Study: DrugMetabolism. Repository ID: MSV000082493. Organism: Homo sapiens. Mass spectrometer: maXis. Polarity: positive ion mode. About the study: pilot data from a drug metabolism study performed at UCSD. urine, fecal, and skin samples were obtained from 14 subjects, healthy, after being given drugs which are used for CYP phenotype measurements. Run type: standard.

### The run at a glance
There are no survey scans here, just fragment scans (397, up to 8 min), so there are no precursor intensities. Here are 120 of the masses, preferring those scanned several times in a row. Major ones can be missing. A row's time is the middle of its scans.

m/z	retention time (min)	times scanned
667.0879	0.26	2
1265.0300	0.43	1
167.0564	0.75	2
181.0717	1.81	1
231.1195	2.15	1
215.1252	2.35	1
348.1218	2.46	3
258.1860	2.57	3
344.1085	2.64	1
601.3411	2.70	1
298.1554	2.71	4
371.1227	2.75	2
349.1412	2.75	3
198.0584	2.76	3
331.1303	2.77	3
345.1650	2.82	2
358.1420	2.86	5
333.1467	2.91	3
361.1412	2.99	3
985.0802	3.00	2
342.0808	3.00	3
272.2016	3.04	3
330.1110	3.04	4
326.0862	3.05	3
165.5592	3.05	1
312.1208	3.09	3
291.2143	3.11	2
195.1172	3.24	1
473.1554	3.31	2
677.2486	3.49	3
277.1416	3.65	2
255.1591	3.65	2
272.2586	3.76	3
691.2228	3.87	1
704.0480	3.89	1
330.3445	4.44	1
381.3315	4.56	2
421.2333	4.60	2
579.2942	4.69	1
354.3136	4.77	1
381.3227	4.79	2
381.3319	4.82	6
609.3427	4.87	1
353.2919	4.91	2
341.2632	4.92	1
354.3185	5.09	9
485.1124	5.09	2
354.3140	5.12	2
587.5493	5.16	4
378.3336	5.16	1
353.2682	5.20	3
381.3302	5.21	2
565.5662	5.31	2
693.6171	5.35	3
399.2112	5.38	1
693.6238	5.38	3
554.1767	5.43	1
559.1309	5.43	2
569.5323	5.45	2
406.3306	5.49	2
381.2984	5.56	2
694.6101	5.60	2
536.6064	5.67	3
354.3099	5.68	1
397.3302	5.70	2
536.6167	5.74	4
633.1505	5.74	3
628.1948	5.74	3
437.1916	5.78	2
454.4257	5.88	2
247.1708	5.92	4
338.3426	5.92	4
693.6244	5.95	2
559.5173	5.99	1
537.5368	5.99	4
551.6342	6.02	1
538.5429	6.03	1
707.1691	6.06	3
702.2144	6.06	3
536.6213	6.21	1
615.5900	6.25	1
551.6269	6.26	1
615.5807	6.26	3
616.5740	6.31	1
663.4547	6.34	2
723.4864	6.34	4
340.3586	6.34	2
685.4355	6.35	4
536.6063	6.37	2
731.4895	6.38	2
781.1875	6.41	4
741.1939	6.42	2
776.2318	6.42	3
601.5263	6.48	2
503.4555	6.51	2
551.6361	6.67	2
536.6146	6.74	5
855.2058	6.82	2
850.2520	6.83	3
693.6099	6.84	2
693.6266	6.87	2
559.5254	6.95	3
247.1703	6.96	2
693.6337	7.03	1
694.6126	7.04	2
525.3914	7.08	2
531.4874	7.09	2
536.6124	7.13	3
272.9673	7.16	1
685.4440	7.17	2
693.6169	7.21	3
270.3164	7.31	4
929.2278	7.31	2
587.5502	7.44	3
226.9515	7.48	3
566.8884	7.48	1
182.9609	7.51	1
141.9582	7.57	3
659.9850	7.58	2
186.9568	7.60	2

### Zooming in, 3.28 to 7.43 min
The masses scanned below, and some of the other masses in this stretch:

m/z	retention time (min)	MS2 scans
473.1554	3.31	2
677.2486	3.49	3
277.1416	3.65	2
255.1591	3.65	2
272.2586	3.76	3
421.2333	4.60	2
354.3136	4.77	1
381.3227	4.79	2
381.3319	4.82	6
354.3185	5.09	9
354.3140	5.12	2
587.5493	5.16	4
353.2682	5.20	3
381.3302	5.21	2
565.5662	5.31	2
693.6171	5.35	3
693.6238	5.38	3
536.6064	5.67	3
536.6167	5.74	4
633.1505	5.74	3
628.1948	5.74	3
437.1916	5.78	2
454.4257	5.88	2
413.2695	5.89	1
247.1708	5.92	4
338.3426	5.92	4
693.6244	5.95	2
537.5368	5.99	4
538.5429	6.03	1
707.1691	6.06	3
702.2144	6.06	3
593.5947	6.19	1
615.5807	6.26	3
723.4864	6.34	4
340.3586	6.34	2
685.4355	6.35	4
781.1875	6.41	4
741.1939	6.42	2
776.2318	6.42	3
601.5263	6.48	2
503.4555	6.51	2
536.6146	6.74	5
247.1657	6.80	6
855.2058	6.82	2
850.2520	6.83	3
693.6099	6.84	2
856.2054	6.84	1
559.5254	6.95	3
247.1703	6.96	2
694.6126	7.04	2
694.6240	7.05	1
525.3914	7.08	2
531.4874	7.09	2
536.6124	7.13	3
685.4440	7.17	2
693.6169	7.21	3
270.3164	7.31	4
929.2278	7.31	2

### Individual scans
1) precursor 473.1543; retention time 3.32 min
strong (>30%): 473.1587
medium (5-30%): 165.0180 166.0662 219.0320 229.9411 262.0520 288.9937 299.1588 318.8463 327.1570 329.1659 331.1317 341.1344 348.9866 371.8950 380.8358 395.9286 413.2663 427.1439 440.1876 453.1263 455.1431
Losses from the precursor: H2O to 455.1431, CH2O2 to 427.1439. Formula: undetermined. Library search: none.

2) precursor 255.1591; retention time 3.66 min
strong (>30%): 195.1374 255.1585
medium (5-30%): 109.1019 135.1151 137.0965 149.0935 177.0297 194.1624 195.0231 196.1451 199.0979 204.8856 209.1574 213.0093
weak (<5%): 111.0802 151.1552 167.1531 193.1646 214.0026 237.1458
Tentative composition C12H24NaO4+. A better scan would help confirm this.
Fragment ions: 255.1585 C12H24NaO4+ (precursor) | 237.1458 C12H22NaO3+ (H2O lost) | 195.1374 C12H19O2+ | 149.0935 C8H14NaO+ | 137.0965 C9H13O+ | 111.0802 C7H11O+ | 109.1019 C8H13+

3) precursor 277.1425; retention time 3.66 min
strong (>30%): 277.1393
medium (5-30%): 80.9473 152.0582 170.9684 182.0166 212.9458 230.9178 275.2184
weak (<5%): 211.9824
Tentative composition C16H21O4+. A better scan would help confirm this.

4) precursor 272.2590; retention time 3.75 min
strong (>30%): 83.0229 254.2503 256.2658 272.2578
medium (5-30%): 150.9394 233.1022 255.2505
The ion is C16H34NO2+. A better scan would help confirm this.

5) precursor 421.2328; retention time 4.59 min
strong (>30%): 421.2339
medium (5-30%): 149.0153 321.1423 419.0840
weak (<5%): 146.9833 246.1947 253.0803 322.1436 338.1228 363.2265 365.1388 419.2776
Tentatively Tri(butoxyethyl)phosphate, CCCCOCCOP(=O)(OCCOCCCC)OCCOCCCC (C18H39O7P, [M+Na]+). Likely class: Organic phosphoric acids and derivatives.
Candidates for C18H39O7P [M+Na]+, with the chance of each: Tri(butoxyethyl)phosphate, CCCCOCCOP(=O)(OCCOCCCC)OCCOCCCC (62%) | other (38%)
Fragment ions: 421.2339 C18H39NaO7P+ (precursor) | 321.1423 C12H27NaO6P+ | 146.9833 C4H4O4P+

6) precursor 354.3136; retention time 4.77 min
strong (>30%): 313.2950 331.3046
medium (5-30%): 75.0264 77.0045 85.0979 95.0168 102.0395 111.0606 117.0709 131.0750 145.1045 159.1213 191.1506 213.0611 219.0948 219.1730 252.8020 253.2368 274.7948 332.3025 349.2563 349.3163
The ion is C23H41NNa+. Another ion of the same compound would help confirm this. Much of the strong signal is not assigned to this ion.

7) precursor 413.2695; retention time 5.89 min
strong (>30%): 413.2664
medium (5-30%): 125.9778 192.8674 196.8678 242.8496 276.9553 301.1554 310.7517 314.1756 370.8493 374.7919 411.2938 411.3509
Tentative composition C24H38NaO4+. A better scan would help confirm this.

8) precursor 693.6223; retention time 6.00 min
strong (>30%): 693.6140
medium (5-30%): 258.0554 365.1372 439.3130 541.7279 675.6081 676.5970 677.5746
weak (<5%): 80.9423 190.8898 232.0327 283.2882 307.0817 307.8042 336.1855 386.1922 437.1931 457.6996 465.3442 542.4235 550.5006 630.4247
Losses from the precursor: NH3 to 676.5970, H2O to 675.6081. Formula: undetermined. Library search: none.

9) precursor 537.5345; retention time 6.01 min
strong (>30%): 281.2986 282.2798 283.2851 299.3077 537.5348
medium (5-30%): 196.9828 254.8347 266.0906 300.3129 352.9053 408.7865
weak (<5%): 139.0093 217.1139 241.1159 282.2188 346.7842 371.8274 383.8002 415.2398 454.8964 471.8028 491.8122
[M+H]+ of C34H68N2O2; a weak lead is N-[2-(hexadecanoylamino)ethyl]hexadecanamide, CCCCCCCCCCCCCCCC(=O)NCCNC(=O)CCCCCCCCCCCCCCC or something close to it. Likely class: Fatty Acyls. A better scan would help confirm this.
Fragment ions: 537.5348 C34H69N2O2+ (precursor) | 282.2798 C18H36NO+

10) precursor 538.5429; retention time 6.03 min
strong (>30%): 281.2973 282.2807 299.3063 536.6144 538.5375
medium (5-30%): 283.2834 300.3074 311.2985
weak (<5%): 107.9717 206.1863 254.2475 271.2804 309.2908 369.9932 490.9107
C34H69N2O2+; most likely C34H68N2O2 as [M+H]+. No structure assigned. What was isolated is the M+1 isotope of that ion.

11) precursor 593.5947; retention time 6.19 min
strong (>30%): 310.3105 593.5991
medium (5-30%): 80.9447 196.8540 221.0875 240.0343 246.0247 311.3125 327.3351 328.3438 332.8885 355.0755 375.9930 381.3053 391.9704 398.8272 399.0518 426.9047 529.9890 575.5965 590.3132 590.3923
Tentative composition C38H77N2O2+.

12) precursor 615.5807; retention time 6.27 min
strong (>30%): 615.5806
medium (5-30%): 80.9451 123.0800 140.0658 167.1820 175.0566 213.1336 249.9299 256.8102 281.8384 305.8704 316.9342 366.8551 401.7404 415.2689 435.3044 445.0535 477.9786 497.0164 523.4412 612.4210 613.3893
Tentative composition C38H76N2NaO2+. Another ion of the same compound would help confirm this.

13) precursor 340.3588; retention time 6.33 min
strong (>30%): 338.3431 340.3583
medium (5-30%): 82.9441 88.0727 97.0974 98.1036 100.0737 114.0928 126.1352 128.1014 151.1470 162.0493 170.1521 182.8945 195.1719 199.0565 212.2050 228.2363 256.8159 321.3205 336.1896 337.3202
Tentative composition C22H46NO+. A better scan would help confirm this.

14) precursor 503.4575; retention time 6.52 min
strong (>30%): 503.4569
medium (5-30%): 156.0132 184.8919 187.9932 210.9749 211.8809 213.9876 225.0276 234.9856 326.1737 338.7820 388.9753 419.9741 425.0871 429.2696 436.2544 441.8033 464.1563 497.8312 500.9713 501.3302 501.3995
Tentative composition C30H60N2NaO2+. Another ion of the same compound would help confirm this.

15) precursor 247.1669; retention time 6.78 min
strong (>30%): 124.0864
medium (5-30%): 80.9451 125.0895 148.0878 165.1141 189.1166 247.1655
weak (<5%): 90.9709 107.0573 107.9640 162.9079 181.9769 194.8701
Tentative composition C12H19N6+. A better scan would help confirm this.
Fragment ions: 247.1655 C12H19N6+ (precursor) | 165.1141 C8H13N4+ (C4H6N2 lost) | 148.0878 C8H10N3+ (C4H9N3 lost) | 124.0864 C6H10N3+

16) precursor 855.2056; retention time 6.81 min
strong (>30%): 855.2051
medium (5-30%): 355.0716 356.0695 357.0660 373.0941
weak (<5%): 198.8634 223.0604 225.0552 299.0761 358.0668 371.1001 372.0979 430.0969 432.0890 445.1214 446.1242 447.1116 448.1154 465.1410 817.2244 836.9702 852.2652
Likely siloxane background ion. A better scan would help confirm this.

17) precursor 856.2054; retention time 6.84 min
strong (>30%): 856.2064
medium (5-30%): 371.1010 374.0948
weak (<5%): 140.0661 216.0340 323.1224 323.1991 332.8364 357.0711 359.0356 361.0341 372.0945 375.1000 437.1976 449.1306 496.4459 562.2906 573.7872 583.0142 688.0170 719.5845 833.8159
Tentative composition C42H40NaO18+. What was isolated is the M+1 isotope of that ion.

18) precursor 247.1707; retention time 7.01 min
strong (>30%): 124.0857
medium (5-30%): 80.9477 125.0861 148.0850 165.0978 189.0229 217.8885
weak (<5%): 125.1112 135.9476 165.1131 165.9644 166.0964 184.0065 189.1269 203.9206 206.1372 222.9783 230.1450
Tentative composition C16H23O2+. A better scan would help confirm this. Much of the strong signal is not assigned to this ion.

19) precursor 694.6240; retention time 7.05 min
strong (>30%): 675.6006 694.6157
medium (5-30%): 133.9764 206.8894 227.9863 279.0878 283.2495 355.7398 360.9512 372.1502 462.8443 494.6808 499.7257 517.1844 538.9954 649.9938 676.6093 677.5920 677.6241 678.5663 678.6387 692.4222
Losses from the precursor: NH3 to 677.5920, H2O to 676.6093. Formula: undetermined. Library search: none.

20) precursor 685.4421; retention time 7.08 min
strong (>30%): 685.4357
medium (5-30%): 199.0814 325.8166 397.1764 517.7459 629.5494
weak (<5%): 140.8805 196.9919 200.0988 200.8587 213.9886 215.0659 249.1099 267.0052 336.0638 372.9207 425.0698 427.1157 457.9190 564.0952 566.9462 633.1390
Tentative composition C42H63NaO4P+. Another ion of the same compound would help confirm this.

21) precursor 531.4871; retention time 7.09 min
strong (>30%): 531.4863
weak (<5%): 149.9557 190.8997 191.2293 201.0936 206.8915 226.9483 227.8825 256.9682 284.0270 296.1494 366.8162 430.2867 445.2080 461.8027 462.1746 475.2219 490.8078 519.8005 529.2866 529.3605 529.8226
The ion is C32H64N2NaO2+. Another ion of the same compound would help confirm this.

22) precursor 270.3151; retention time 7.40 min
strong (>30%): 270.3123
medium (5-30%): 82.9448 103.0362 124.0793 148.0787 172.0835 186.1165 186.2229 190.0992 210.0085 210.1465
Tentative composition C18H40N+.

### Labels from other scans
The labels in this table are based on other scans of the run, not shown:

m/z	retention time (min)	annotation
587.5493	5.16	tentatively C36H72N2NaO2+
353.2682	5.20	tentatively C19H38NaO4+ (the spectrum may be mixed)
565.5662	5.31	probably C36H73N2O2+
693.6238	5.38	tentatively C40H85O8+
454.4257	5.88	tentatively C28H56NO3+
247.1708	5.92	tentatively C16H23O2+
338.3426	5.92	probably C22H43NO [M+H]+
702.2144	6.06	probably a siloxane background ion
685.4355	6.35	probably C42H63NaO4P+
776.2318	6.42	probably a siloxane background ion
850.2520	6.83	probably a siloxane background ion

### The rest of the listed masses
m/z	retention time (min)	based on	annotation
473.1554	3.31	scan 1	unknown
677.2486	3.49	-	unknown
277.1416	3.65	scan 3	tentatively C16H21O4+
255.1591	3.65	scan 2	tentatively C12H24NaO4+
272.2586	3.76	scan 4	probably C16H34NO2+
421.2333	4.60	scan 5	tentatively Tri(butoxyethyl)phosphate, C18H39O7P [M+Na]+, usually a lab contaminant
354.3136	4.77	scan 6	probably C23H41NNa+ (the spectrum may be mixed)
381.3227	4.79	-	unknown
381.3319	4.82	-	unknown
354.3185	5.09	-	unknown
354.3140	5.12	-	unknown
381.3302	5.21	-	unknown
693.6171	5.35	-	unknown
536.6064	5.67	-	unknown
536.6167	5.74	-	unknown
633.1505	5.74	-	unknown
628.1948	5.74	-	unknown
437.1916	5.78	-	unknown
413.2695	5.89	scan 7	tentatively C24H38NaO4+
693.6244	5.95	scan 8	unknown
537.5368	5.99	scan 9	tentatively N-[2-(hexadecanoylamino)ethyl]hexadecanamide or an isomer, C34H68N2O2 [M+H]+, usually a lab contaminant
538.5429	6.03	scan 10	perhaps an isotope peak of C34H69N2O2+
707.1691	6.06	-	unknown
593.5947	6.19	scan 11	tentatively C38H77N2O2+
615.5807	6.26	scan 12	tentatively C38H76N2NaO2+
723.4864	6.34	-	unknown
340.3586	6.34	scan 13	tentatively C22H46NO+
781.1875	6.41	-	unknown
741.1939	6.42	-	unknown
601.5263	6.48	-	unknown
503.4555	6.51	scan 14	tentatively C30H60N2NaO2+
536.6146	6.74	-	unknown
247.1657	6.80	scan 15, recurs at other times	tentatively C12H19N6+ (perhaps background, or a peak's tail)
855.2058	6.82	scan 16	probably a siloxane background ion
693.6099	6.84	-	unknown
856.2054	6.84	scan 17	perhaps an isotope peak of C42H40NaO18+
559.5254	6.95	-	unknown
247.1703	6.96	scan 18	tentatively C16H23O2+ (the spectrum may be mixed)
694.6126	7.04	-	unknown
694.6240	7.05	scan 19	unknown
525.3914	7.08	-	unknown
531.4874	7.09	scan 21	probably C32H64N2NaO2+
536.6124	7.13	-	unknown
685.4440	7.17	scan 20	tentatively C42H63NaO4P+
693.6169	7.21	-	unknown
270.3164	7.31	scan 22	tentatively C18H40N+
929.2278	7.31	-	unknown